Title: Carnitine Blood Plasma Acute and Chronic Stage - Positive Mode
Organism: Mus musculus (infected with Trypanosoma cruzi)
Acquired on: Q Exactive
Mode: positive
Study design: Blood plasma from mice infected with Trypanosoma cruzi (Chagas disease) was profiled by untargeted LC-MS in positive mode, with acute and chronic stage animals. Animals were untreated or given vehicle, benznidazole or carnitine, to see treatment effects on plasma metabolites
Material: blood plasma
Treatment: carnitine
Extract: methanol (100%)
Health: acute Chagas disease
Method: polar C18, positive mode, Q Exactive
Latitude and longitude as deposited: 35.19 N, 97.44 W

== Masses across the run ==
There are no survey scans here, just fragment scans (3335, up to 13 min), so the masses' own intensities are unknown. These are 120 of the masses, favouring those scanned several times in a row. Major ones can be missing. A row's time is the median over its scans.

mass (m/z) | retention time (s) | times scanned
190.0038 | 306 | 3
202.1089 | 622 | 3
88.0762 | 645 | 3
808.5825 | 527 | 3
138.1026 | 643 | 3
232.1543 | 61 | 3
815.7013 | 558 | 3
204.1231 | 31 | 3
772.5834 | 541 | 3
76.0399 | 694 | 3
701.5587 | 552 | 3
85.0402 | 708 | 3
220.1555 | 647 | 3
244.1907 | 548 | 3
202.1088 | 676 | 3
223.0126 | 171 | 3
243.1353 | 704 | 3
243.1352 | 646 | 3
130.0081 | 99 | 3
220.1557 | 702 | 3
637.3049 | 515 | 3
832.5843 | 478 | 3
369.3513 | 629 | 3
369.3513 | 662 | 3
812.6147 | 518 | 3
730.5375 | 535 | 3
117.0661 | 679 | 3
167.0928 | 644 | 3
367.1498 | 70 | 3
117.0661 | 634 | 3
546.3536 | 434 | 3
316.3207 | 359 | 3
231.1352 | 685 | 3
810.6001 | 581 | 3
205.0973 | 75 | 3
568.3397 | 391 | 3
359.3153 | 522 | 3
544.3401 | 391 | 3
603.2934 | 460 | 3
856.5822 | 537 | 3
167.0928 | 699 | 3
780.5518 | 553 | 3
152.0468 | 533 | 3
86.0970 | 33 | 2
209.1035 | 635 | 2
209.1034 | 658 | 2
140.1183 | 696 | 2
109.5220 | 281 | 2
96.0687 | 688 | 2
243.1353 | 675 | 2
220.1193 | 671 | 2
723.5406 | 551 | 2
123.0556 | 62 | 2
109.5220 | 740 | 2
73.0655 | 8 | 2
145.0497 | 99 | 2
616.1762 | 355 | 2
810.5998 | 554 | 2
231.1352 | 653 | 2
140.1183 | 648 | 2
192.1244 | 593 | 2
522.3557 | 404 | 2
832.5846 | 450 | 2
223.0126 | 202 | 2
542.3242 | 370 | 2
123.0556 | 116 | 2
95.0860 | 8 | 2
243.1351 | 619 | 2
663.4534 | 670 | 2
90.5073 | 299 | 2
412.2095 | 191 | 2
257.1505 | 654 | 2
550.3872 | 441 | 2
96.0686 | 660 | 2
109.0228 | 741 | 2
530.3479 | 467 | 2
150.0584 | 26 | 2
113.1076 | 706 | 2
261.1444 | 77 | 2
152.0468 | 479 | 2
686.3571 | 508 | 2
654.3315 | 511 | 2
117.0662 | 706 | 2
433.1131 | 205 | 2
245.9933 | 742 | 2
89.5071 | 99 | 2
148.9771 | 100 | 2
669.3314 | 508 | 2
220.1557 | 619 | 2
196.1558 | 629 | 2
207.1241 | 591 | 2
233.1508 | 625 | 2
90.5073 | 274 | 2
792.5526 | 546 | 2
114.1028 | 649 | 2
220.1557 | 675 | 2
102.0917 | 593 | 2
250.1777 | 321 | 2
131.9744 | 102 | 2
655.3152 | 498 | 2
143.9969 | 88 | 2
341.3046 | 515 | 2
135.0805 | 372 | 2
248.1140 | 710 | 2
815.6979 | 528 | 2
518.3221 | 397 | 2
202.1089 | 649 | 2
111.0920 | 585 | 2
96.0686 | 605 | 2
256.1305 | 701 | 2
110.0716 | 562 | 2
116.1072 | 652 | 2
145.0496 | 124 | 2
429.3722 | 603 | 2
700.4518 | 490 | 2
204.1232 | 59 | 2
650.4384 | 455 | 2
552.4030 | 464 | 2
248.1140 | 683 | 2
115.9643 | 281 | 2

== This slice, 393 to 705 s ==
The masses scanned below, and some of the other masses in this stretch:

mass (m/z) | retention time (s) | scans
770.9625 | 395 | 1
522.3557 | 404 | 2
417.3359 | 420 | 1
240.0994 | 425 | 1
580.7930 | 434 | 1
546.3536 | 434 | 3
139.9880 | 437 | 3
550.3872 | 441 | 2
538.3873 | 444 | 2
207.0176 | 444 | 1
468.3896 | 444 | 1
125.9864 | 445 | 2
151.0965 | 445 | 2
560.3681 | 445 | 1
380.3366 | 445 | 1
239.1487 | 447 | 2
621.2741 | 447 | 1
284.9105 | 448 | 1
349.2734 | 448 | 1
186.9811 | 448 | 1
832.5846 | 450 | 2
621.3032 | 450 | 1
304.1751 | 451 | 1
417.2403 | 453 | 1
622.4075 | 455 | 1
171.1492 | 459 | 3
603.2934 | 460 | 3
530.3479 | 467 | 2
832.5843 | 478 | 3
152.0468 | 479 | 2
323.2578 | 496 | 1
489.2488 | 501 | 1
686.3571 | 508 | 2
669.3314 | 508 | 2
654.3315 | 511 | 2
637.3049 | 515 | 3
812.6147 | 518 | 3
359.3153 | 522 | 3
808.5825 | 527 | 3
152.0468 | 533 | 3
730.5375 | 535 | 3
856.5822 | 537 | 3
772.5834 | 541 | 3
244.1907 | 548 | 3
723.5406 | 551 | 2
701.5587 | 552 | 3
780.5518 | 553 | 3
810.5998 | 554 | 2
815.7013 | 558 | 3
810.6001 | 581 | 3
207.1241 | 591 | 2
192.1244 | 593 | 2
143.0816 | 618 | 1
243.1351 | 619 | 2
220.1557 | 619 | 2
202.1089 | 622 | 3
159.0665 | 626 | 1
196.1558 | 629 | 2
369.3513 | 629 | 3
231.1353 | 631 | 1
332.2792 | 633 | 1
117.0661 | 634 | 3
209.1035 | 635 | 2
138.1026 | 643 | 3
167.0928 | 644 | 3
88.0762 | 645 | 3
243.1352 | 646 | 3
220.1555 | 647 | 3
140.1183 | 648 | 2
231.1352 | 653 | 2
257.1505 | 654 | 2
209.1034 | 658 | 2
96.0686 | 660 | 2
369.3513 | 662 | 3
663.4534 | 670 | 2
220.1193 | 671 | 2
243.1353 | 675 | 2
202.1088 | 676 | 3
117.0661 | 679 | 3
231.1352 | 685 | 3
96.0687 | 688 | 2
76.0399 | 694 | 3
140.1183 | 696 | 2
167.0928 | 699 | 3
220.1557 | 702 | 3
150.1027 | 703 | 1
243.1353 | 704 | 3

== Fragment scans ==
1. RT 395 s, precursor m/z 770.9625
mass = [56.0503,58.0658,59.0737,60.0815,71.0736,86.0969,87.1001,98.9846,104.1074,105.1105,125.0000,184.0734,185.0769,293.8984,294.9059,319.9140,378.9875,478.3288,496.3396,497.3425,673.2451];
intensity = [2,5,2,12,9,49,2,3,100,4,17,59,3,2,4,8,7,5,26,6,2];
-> Fragments with one fitting formula: 104.1074 C5H14NO+, 86.0969 C5H12N+, 60.0815 C3H10N+, 58.0658 C3H8N+. Possible markers: 104.1074 (choline). No confident formula. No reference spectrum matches.

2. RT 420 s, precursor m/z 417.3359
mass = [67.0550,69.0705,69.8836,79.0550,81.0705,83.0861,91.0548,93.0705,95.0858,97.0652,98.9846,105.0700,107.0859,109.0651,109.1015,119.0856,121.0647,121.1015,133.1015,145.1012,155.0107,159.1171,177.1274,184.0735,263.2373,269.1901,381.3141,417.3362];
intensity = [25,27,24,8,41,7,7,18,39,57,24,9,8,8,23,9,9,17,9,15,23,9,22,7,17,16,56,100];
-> C27H45O3+; most likely C27H44O3 as [M+H]+. No structure assigned. Class: Steroids and steroid derivatives.
Possible structures for C27H44O3 [M+H]+ (probability): 0.25 7alpha,26-dihydroxycholest-4-en-3-one, CC(CO)CCCC(C)C1CCC2C3C(O)CC4=CC(=O)CCC4(C)C3CCC12C; 0.05 7alpha,25-dihydroxy-4-cholesten-3-one, CC(CCCC(C)(C)O)C1CCC2C3C(O)CC4=CC(=O)CCC4(C)C3CCC12C; 0.04 CC12CCC(=O)C=C1CC(CCCCCCCO)C1C2CCC2(C)C1CCC2(C)O; 0.03 7alpha,24-dihydroxycholest-4-en-3-one, CC(C)C(O)CCC(C)C1CCC2C3C(O)CC4=CC(=O)CCC4(C)C3CCC12C; 0.63 none of these
Assigned peaks: 417.3362: C27H45O3+ (precursor); 263.2373: C18H31O+ loss of C9H14O2; 177.1274: C12H17O+; 159.1171: C12H15+; 145.1012: C11H13+; 133.1015: C10H13+; 121.1015: C9H13+; 121.0647: C8H9O+; 119.0856: C9H11+; 109.1015: C8H13+; 109.0651: C7H9O+; 107.0859: C8H11+; 105.0700: C8H9+; 97.0652: C6H9O+; 95.0858: C7H11+; 93.0705: C7H9+; 91.0548: C7H7+; 83.0861: C6H11+; 81.0705: C6H9+; 79.0550: C6H7+; 69.0705: C5H9+; 67.0550: C5H7+

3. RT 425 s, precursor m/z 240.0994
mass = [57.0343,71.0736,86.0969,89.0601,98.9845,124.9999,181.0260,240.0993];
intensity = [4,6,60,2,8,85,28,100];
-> Tentatively C[N+](C)(C)CCOP(=O)(O)OCCC=O or a related isomer (C8H19NO5P, [M]+). Class: Organic phosphoric acids and derivatives.
Assigned peaks: 240.0993: C8H19NO5P+ (precursor); 181.0260: C5H10O5P+ loss of C3H9N; 124.9999: C2H6O4P+ loss of C6H13NO; 98.9845: H4O4P+ loss of C8H15NO; 86.0969: C5H12N+ loss of C3H7O5P; 57.0343: C3H5O+ loss of C5H14NO4P

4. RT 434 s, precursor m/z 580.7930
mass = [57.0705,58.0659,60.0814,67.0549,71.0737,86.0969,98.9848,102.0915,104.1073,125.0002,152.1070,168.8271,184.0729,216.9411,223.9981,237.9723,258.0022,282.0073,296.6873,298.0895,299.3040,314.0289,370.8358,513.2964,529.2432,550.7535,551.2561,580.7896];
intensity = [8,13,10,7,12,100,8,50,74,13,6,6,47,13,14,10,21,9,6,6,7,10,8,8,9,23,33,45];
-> Fragments with one fitting formula: 104.1073 C5H14NO+, 102.0915 C5H12NO+, 86.0969 C5H12N+, 67.0549 C5H7+, 60.0814 C3H10N+, 58.0659 C3H8N+, 57.0705 C4H9+. Possible markers: 104.1073 (choline). No confident formula. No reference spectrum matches.

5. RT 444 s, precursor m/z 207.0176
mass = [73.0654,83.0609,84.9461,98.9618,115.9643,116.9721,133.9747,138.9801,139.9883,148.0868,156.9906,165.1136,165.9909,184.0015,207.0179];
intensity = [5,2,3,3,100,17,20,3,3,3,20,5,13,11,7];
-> Likely inorganic or metal-containing ion.

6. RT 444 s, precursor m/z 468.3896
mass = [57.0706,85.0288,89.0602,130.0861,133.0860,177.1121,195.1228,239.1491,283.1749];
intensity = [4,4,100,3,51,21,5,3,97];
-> C24H54NO7+; most likely C24H50O7 as [M+NH4]+. No structure assigned. Class: Organooxygen compounds.
Possible structures for C24H50O7 [M+NH4]+ (probability): 0.38 Hexaethylene glycol monododecyl ether, CCCCCCCCCCCCOCCOCCOCCOCCOCCOCCO; 0.05 CCCCCCCCCCC(C)OCCOCCOCCOCCOCCOCCO (in silico); 0.57 none of these
Assigned peaks: 283.1749: C12H27O7+ loss of C12H27N; 195.1228: C8H19O5+; 85.0288: C4H5O2+; 57.0706: C4H9+

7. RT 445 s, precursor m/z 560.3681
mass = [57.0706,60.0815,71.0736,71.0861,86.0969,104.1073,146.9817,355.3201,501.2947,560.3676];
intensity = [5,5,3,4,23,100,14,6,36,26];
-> A weak lead: LPC 19:0, C27H56NO7P, [M+Na]+.
Assigned peaks: 560.3676: C27H56NNaO7P+ (precursor); 501.2947: C24H47NaO7P+ loss of C3H9N; 146.9817: C2H5NaO4P+; 104.1073: C5H14NO+; 86.0969: C5H12N+; 60.0815: C3H10N+; 57.0706: C4H9+

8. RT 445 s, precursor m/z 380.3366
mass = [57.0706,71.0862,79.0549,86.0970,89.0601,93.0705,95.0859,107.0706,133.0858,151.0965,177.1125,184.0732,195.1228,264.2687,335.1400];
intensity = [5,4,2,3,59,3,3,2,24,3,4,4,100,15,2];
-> Tentatively 3,6,9,12-Tetraoxatetracosan-1-ol, CCCCCCCCCCCCOCCOCCOCCOCCO or a related isomer (C20H42O5, [M+NH4]+). Class: Organooxygen compounds.
Assigned peaks: 264.2687: C18H34N+; 195.1228: C8H19O5+ loss of C12H27N; 57.0706: C4H9+

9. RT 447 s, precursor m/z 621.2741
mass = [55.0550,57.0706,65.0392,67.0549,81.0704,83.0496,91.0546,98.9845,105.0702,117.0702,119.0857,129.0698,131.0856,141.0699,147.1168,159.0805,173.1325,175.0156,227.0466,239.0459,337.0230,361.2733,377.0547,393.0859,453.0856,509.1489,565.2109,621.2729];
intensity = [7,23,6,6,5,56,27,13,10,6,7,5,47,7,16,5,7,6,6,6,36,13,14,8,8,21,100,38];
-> Fragments with one fitting formula: 173.1325 C13H17+, 147.1168 C11H15+, 141.0699 C11H9+, 131.0856 C10H11+, 129.0698 C10H9+, 119.0857 C9H11+, 117.0702 C9H9+, 105.0702 C8H9+, 91.0546 C7H7+, 83.0496 C5H7O+, 81.0704 C6H9+, 67.0549 C5H7+, 65.0392 C5H5+, 57.0706 C4H9+, 55.0550 C4H7+. Possible markers: 91.0546 (benzyl or tropylium). No confident formula. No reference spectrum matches.

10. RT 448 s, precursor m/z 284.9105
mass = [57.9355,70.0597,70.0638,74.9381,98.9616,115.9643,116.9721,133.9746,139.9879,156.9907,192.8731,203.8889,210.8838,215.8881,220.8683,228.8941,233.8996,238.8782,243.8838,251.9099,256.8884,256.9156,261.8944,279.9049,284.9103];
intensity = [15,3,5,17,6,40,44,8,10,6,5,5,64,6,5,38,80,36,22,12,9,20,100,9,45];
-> Likely inorganic or metal-containing ion.

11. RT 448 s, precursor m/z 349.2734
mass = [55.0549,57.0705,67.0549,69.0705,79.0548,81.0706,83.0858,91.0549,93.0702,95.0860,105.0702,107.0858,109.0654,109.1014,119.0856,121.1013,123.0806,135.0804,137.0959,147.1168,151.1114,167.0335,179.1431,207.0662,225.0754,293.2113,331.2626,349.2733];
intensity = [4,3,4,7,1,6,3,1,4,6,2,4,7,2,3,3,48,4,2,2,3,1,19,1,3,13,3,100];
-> Tentatively 12,15-Epoxy-13,14-dimethyleicosa-10,12,14-trienoic acid, CCCCCc1oc(C=CCCCCCCCCC(=O)O)c(C)c1C or a related isomer (C22H36O3, [M+H]+).
Assigned peaks: 349.2733: C22H37O3+ (precursor); 293.2113: C18H29O3+ loss of C4H8; 179.1431: C12H19O+ loss of C10H18O2; 151.1114: C10H15O+ loss of C12H22O2; 135.0804: C9H11O+; 123.0806: C8H11O+; 121.1013: C9H13+; 119.0856: C9H11+; 109.1014: C8H13+; 109.0654: C7H9O+; 107.0858: C8H11+; 95.0860: C7H11+; 93.0702: C7H9+; 83.0858: C6H11+; 81.0706: C6H9+; 69.0705: C5H9+; 67.0549: C5H7+; 57.0705: C4H9+; 55.0549: C4H7+

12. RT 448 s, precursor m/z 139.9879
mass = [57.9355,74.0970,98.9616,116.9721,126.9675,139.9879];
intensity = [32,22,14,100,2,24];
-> Likely inorganic or metal-containing ion. This scan alone may not settle the call.

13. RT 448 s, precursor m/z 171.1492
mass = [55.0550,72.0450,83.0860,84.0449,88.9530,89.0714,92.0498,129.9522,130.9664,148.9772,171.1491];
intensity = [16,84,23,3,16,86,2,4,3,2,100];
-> Tentatively 3-Cyclohexyl-1,1-dimethylurea, CN(C)C(=O)NC1CCCCC1 (C9H18N2O, [M+H]+).
Possible structures for C9H18N2O [M+H]+ (probability): 0.55 3-Cyclohexyl-1,1-dimethylurea, CN(C)C(=O)NC1CCCCC1; 0.45 none of these
Assigned peaks: 171.1491: C9H19N2O+ (precursor); 89.0714: C3H9N2O+ loss of C6H10; 83.0860: C6H11+ loss of C3H8N2O; 72.0450: C3H6NO+ loss of C6H13N; 55.0550: C4H7+ loss of C5H12N2O

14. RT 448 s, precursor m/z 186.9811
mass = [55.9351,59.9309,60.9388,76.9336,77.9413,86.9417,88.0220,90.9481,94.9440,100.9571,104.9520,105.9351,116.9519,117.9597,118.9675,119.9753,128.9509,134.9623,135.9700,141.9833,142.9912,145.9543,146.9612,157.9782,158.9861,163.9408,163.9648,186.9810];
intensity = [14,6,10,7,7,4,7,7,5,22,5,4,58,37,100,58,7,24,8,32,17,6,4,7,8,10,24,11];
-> Likely inorganic or metal-containing ion.

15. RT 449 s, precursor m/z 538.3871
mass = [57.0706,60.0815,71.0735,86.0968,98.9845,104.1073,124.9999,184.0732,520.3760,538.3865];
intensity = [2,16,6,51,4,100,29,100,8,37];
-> Appears at about the same time as scan 7, and the two masses fit one molecule, C27H56NO7P, as [M+Na]+ there and [M+H]+ here. Fragments are those of a lysophosphatidylcholine. Mass fits LPC 19:0, C27H56NO7P, as [M+H]+. Branching and the place of the chain on the backbone are not determined.
Assigned peaks: 538.3865: C27H57NO7P+ (precursor); 520.3760: C27H55NO6P+ loss of H2O; 184.0732: C5H15NO4P+; 124.9999: C2H6O4P+; 104.1073: C5H14NO+; 86.0968: C5H12N+; 60.0815: C3H10N+

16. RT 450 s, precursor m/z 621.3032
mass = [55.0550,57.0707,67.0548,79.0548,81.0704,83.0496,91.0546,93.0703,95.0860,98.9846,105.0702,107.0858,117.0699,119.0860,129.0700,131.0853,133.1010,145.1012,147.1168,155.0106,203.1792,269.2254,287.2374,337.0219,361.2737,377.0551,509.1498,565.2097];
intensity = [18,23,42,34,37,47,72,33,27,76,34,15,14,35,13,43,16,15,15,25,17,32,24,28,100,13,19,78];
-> A weak lead: LPI 20:4, C29H49O12P, [M+H]+.
Assigned peaks: 361.2737: C23H37O3+; 287.2374: C20H31O+; 203.1792: C15H23+; 155.0106: C3H8O5P+; 147.1168: C11H15+; 145.1012: C11H13+; 133.1010: C10H13+; 131.0853: C10H11+; 129.0700: C10H9+; 119.0860: C9H11+; 117.0699: C9H9+; 107.0858: C8H11+; 105.0702: C8H9+; 98.9846: H4O4P+; 95.0860: C7H11+; 93.0703: C7H9+; 91.0546: C7H7+; 83.0496: C5H7O+; 81.0704: C6H9+; 79.0548: C6H7+; 67.0548: C5H7+; 57.0707: C4H9+; 55.0550: C4H7+

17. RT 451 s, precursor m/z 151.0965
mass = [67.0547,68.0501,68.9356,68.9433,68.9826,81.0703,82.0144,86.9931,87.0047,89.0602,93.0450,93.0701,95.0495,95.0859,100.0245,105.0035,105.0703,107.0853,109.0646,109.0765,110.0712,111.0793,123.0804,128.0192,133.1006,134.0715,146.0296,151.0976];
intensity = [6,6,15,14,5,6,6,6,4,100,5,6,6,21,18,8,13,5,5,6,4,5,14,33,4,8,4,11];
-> [M+H]+ of C6H14O4, probably Triethylene glycol, OCCOCCOCCO.

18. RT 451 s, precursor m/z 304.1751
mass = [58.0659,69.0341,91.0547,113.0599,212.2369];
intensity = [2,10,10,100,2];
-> [M+NH4]+ of C14H22O6, probably C=C(C)C(=O)OCCOCCOCCOC(=O)C(=C)C. Class: Carboxylic acids and derivatives.
Possible structures for C14H22O6 [M+NH4]+ (probability): 0.75 C=C(C)C(=O)OCCOCCOCCOC(=O)C(=C)C; 0.25 none of these
Assigned peaks: 113.0599: C6H9O2+ loss of C8H17NO4; 91.0547: C7H7+; 69.0341: C4H5O+

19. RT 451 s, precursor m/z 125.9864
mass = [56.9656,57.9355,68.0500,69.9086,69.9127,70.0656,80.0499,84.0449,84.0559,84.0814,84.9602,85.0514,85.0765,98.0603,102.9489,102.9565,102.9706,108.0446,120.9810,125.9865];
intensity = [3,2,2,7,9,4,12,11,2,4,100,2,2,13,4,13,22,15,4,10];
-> Probably not a sample metabolite as such: calcium adduct ion, CaC3H4NO2+.

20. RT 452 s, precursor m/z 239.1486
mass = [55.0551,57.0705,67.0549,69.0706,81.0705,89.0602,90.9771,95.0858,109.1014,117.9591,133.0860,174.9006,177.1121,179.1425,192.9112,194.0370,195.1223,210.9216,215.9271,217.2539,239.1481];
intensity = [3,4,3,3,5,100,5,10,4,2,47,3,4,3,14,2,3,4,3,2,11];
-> [M+H]+ of C10H22O6, probably pentaethylene glycol, OCCOCCOCCOCCOCCO. Class: Organooxygen compounds.
Possible structures for C10H22O6 [M+H]+ (probability): 0.88 pentaethylene glycol, OCCOCCOCCOCCOCCO; 0.12 none of these
Assigned peaks: 239.1481: C10H23O6+ (precursor); 177.1121: C8H17O4+ loss of C2H6O2; 133.0860: C6H13O3+ loss of C4H10O3; 95.0858: C7H11+; 89.0602: C4H9O2+ loss of C6H14O4; 81.0705: C6H9+; 57.0705: C4H9+ loss of C6H14O6

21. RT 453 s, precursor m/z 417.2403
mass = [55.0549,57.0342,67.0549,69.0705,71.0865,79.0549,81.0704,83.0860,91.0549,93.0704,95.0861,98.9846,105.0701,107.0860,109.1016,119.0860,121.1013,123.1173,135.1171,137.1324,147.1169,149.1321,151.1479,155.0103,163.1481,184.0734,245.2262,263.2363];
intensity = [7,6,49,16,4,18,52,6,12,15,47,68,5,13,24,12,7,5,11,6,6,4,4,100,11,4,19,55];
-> Ion formula probably C21H38O6P+.
Possible structures for C21H37O6P [M+H]+ (probability): 0.43 CPA(18:2(9Z,12Z)/0:0), CCCCCC=CCC=CCCCCCCCC(=O)OCC1COP(=O)(O)O1; 0.57 none of these
Assigned peaks: 245.2262: C18H29+ loss of C3H9O6P; 163.1481: C12H19+; 155.0103: C3H8O5P+; 151.1479: C11H19+; 149.1321: C11H17+; 147.1169: C11H15+; 137.1324: C10H17+; 135.1171: C10H15+; 123.1173: C9H15+; 121.1013: C9H13+; 119.0860: C9H11+; 109.1016: C8H13+; 107.0860: C8H11+; 105.0701: C8H9+; 98.9846: H4O4P+; 95.0861: C7H11+; 93.0704: C7H9+; 91.0549: C7H7+; 83.0860: C6H11+; 81.0704: C6H9+; 79.0549: C6H7+; 71.0865: C5H11+; 69.0705: C5H9+; 67.0549: C5H7+; 57.0342: C3H5O+; 55.0549: C4H7+

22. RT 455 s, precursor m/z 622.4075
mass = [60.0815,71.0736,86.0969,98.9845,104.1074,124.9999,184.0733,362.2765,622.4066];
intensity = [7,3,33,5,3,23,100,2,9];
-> Probably PC 23:1;O, C31H60NO9P, as [M+H]+.
Assigned peaks: 622.4066: C31H61NO9P+ (precursor); 184.0733: C5H15NO4P+; 124.9999: C2H6O4P+; 98.9845: H4O4P+; 86.0969: C5H12N+; 60.0815: C3H10N+

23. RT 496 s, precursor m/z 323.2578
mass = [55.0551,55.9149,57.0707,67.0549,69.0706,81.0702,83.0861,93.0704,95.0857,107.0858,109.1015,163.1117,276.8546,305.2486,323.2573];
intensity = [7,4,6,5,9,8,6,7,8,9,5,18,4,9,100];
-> Ion formula C20H35O3+; adduct and structure open.
Assigned peaks: 323.2573: C20H35O3+ (precursor); 305.2486: C20H33O2+ loss of H2O; 163.1117: C11H15O+ loss of C9H20O2; 109.1015: C8H13+; 107.0858: C8H11+; 95.0857: C7H11+; 93.0704: C7H9+; 83.0861: C6H11+; 81.0702: C6H9+; 69.0706: C5H9+; 67.0549: C5H7+; 57.0707: C4H9+; 55.0551: C4H7+

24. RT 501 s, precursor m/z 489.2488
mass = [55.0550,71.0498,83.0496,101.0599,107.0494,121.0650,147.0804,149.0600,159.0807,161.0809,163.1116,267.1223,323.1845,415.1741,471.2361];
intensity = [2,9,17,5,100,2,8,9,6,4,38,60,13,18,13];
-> C27H37O8+; most likely C27H36O8 as [M+H]+. No structure assigned.
Possible structures for C27H36O8 [M+H]+ (probability): 0.19 CC(C)(C)c1cc(CCC(=O)OCC(CO)(CO)COC(=O)CCc2ccc(O)cc2)ccc1O (in silico); 0.81 none of these
Assigned peaks: 163.1116: C11H15O+; 159.0807: C11H11O+; 149.0600: C9H9O2+; 147.0804: C10H11O+; 107.0494: C7H7O+; 101.0599: C5H9O2+; 83.0496: C5H7O+; 71.0498: C4H7O+

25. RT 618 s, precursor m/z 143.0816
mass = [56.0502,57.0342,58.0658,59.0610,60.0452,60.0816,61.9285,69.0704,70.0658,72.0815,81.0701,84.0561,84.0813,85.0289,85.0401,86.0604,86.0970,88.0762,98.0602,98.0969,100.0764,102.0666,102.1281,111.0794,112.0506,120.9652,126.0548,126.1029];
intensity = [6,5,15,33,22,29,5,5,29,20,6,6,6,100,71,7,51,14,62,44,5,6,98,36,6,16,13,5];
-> Ion formula C6H11N2O2+; adduct and structure open.
Assigned peaks: 126.0548: C6H8NO2+ loss of NH3; 100.0764: C5H10NO+ loss of HNCO; 98.0602: C5H8NO+ loss of CH3NO; 88.0762: C4H10NO+ loss of C2HNO; 86.0604: C4H8NO+ loss of C2H3NO; 85.0401: C3H5N2O+ loss of C3H6O; 85.0289: C4H5O2+ loss of C2H6N2; 84.0813: C5H10N+ loss of CHNO2; 72.0815: C4H10N+ loss of C2HNO2; 70.0658: C4H8N+ loss of C2H3NO2; 69.0704: C5H9+ loss of CH2N2O2; 60.0816: C3H10N+ loss of C3HNO2; 60.0452: C2H6NO+ loss of C4H5NO; 59.0610: C2H7N2+ loss of C4H4O2; 58.0658: C3H8N+ loss of C3H3NO2; 57.0342: C3H5O+ loss of C3H6N2O; 56.0502: C3H6N+ loss of C3H5NO2

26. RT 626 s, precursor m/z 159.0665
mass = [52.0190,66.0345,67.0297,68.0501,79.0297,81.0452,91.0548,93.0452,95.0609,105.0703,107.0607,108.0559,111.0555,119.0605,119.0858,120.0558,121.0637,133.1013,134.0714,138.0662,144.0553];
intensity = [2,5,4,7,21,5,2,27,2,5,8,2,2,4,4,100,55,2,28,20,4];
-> Formula candidates: C8H7N4+ 0.82. If C8H7N4+: assigned product ions: 120.0558 C6H6N3+, 119.0605 C7H7N2+, 93.0452 C5H5N2+, 81.0452 C4H5N2+, 79.0297 C4H3N2+, 66.0345 C4H4N+. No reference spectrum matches.

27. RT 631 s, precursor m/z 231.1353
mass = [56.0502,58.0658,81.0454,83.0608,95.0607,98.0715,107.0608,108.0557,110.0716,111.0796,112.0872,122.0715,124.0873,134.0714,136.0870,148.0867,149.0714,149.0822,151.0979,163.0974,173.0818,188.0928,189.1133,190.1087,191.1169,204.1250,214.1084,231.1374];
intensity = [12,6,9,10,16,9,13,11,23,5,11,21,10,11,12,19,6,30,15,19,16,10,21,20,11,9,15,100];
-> Ion formula C11H15N6+; adduct and structure open. Another ion of the same compound would help confirm this.
Assigned peaks: 231.1374: C11H15N6+ (precursor); 204.1250: C10H14N5+ loss of HCN; 191.1169: C9H13N5+•; 190.1087: C9H12N5+ loss of C2H3N; 189.1133: C10H13N4+ loss of CH2N2; 188.0928: C9H10N5+ loss of C2H5N; 173.0818: C9H9N4+ loss of C2H6N2; 163.0974: C8H11N4+ loss of C3H4N2; 151.0979: C7H11N4+ loss of C4H4N2; 149.0822: C7H9N4+ loss of C4H6N2; 148.0867: C8H10N3+ loss of C3H5N3; 136.0870: C7H10N3+ loss of C4H5N3; 134.0714: C7H8N3+ loss of C4H7N3; 124.0873: C6H10N3+ loss of C5H5N3; 122.0715: C6H8N3+ loss of C5H7N3; 112.0872: C5H10N3+ loss of C6H5N3; 110.0716: C5H8N3+ loss of C6H7N3; 108.0557: C5H6N3+ loss of C6H9N3; 107.0608: C6H7N2+ loss of C5H8N4; 98.0715: C4H8N3+ loss of C7H7N3; 95.0607: C5H7N2+ loss of C6H8N4; 83.0608: C4H7N2+ loss of C7H8N4; 81.0454: C4H5N2+ loss of C7H10N4; 58.0658: C3H8N+ loss of C8H7N5; 56.0502: C3H6N+ loss of C8H9N5

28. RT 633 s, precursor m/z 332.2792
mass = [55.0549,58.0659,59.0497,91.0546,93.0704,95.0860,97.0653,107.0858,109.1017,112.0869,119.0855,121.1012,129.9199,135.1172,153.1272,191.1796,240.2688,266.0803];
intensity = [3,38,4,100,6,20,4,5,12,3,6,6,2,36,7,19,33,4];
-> Level 4: C18H38NO4+.
Assigned peaks: 240.2688: C16H34N+ loss of C2H4O4; 153.1272: C10H17O+; 135.1172: C10H15+; 121.1012: C9H13+; 119.0855: C9H11+; 109.1017: C8H13+; 107.0858: C8H11+; 97.0653: C6H9O+; 95.0860: C7H11+; 93.0704: C7H9+; 91.0546: C7H7+

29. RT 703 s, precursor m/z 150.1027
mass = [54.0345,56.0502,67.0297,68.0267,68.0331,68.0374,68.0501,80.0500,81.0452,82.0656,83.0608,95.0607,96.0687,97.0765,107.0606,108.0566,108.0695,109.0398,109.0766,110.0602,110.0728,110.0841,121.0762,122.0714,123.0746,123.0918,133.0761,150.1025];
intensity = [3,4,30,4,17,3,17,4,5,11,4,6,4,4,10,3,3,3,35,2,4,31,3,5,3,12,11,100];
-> Ion formula C8H12N3+; adduct and structure open.
Assigned peaks: 150.1025: C8H12N3+ (precursor); 133.0761: C8H9N2+ loss of NH3; 123.0918: C7H11N2+ loss of HCN; 122.0714: C6H8N3+ loss of C2H4; 121.0762: C7H9N2+ loss of CH3N; 109.0766: C6H9N2+ loss of C2H3N; 108.0566: C5H6N3+ loss of C3H6; 107.0606: C6H7N2+ loss of C2H5N; 97.0765: C5H9N2+ loss of C3H3N; 95.0607: C5H7N2+ loss of C3H5N; 83.0608: C4H7N2+ loss of C4H5N; 82.0656: C5H8N+ loss of C3H4N2; 81.0452: C4H5N2+ loss of C4H7N; 80.0500: C5H6N+ loss of C3H6N2; 68.0501: C4H6N+ loss of C4H6N2; 67.0297: C3H3N2+ loss of C5H9N; 56.0502: C3H6N+ loss of C5H6N2; 54.0345: C3H4N+ loss of C5H8N2

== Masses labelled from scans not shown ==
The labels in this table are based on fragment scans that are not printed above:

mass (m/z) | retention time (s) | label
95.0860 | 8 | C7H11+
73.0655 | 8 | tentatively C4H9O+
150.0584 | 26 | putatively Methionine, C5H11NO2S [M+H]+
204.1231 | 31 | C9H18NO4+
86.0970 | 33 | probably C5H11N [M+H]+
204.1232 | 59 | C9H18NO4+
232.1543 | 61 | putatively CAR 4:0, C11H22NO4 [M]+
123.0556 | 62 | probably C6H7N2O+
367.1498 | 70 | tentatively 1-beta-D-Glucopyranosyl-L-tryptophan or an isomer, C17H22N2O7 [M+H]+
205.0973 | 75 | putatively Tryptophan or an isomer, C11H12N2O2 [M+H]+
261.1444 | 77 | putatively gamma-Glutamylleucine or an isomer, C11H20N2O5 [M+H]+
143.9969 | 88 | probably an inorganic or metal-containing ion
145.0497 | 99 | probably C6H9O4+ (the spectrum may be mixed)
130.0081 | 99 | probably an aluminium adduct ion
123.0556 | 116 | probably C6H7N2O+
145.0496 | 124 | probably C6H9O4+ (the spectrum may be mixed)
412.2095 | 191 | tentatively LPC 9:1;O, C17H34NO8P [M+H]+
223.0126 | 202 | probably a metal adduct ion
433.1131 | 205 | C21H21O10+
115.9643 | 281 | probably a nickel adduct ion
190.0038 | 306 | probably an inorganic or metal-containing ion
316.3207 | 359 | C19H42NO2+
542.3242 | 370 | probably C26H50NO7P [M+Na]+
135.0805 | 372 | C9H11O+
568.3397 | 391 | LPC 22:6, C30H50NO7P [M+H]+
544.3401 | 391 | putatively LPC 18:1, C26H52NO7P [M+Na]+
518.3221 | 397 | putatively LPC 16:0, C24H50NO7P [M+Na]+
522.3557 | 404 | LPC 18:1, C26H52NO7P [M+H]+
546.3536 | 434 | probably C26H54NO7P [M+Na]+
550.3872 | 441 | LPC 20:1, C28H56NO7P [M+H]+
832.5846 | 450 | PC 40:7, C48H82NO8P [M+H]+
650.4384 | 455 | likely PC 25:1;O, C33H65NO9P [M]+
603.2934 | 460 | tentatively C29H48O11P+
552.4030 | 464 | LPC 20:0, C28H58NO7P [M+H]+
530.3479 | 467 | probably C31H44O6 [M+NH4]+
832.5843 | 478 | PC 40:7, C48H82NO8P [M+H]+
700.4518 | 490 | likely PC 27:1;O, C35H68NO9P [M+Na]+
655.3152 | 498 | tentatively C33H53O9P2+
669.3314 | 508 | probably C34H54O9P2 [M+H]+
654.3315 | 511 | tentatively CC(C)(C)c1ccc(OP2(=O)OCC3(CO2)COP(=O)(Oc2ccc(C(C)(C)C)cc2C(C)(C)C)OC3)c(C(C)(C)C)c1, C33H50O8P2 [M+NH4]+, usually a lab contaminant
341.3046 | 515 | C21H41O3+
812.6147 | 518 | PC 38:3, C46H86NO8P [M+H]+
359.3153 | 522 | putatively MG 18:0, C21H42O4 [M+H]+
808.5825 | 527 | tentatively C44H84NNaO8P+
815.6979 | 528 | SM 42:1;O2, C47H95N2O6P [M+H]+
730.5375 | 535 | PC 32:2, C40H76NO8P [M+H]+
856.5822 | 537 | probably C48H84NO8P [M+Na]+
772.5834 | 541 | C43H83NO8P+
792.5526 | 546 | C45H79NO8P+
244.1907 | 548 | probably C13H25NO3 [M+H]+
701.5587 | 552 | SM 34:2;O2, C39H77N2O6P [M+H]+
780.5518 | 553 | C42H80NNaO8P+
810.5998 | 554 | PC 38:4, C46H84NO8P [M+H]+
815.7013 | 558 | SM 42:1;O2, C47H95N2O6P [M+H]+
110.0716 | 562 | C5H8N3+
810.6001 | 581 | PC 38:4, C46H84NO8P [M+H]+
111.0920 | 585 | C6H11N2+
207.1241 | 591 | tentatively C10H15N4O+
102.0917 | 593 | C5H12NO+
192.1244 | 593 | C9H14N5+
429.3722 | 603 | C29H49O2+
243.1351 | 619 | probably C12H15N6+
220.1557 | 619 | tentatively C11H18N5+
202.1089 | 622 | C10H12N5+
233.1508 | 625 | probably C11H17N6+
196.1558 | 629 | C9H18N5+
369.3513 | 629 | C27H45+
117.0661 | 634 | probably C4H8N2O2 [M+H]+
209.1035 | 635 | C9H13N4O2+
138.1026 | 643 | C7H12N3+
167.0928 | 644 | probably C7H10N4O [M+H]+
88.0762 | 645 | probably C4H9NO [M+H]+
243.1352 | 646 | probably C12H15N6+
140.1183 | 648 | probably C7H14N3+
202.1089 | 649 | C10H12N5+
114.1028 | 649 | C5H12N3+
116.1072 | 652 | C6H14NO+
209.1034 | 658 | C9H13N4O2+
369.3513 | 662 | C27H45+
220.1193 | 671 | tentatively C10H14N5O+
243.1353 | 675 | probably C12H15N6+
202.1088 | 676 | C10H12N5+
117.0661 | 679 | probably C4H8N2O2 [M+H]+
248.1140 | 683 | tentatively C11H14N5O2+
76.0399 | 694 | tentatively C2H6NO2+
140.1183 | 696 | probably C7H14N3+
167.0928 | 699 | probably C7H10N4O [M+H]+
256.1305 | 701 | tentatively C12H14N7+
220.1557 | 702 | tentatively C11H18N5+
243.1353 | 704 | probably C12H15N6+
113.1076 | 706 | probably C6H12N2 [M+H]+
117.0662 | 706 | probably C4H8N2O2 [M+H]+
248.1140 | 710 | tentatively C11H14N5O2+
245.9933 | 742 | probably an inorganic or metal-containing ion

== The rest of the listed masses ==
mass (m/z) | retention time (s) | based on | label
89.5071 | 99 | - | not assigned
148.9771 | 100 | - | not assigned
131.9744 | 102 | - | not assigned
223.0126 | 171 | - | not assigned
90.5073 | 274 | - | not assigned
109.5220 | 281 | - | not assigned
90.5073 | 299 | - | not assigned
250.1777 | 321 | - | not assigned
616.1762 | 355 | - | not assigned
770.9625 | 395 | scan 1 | not assigned
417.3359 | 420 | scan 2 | probably C27H44O3 [M+H]+
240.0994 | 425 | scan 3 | tentatively C[N+](C)(C)CCOP(=O)(O)OCCC=O or an isomer, C8H19NO5P [M]+
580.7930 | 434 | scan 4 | not assigned
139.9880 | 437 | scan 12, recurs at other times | probably an inorganic or metal-containing ion (perhaps background, or a peak's tail)
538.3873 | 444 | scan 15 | LPC 19:0, C27H56NO7P [M+H]+
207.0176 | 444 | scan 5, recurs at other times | probably an inorganic or metal-containing ion (perhaps background, or a peak's tail)
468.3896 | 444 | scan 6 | probably C24H50O7 [M+NH4]+
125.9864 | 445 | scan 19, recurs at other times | probably a calcium adduct ion (perhaps background, or a peak's tail)
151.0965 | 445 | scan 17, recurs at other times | likely Triethylene glycol, C6H14O4 [M+H]+, usually a lab contaminant (perhaps background, or a peak's tail)
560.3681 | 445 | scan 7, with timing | probably [M+Na]+ of the molecule that gives 538.3873 (LPC 19:0)
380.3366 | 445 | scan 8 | tentatively 3,6,9,12-Tetraoxatetracosan-1-ol or an isomer, C20H42O5 [M+NH4]+, usually a lab contaminant
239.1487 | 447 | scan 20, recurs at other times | likely pentaethylene glycol, C10H22O6 [M+H]+, usually a lab contaminant (perhaps background, or a peak's tail)
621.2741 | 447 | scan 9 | not assigned
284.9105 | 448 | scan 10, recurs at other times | probably an inorganic or metal-containing ion (perhaps background, or a peak's tail)
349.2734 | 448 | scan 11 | tentatively 12,15-Epoxy-13,14-dimethyleicosa-10,12,14-trienoic acid or an isomer, C22H36O3 [M+H]+
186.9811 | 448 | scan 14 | probably an inorganic or metal-containing ion
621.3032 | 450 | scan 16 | tentatively LPI 20:4, C29H49O12P [M+H]+
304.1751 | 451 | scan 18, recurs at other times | likely C=C(C)C(=O)OCCOCCOCCOC(=O)C(=C)C, C14H22O6 [M+NH4]+, usually a lab contaminant (perhaps background, or a peak's tail)
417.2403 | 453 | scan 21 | tentatively C21H38O6P+
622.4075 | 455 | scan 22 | likely PC 23:1;O, C31H60NO9P [M+H]+
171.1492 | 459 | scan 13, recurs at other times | tentatively 3-Cyclohexyl-1,1-dimethylurea, C9H18N2O [M+H]+ (perhaps background, or a peak's tail)
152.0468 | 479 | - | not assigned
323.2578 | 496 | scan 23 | C20H35O3+
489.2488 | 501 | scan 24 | probably C27H36O8 [M+H]+
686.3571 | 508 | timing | probably [M+NH4]+ of the molecule that gives 669.3314 (C34H54O9P2)
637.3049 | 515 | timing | probably [M+H]+ of the molecule that gives 654.3315 (C33H50O8P2), usually a lab contaminant
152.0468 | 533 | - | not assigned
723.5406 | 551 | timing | probably [M+Na]+ of the molecule that gives 701.5587 (SM 34:2;O2)
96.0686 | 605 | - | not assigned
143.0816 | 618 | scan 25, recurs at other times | C6H11N2O2+ (perhaps background, or a peak's tail)
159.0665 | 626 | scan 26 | not assigned
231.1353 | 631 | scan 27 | probably C11H15N6+
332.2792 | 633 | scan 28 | C18H38NO4+
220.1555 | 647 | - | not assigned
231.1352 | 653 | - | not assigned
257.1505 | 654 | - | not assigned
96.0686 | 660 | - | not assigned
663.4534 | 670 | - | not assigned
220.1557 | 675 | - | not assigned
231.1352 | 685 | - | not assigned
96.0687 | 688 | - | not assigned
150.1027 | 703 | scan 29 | C8H12N3+
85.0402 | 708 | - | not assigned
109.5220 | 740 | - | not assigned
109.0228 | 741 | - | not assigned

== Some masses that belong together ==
- At 444 s, 2 masses probably come from one molecule, LPC 19:0 (C27H56NO7P): 538.3873 [M+H]+ and 560.3681 [M+Na]+.
- At 508 s, 2 masses probably come from one molecule, C34H54O9P2: 669.3314 [M+H]+ and 686.3571 [M+NH4]+.
- At 511 s, 2 masses probably come from one molecule, tentatively CC(C)(C)c1ccc(OP2(=O)OCC3(CO2)COP(=O)(Oc2ccc(C(C)(C)C)cc2C(C)(C)C)OC3)c(C(C)(C)C)c1 (C33H50O8P2), usually a lab contaminant: 654.3315 [M+NH4]+ and 637.3049 [M+H]+.
- At 552 s, 2 masses probably come from one molecule, SM 34:2;O2 (C39H77N2O6P): 701.5587 [M+H]+ and 723.5406 [M+Na]+.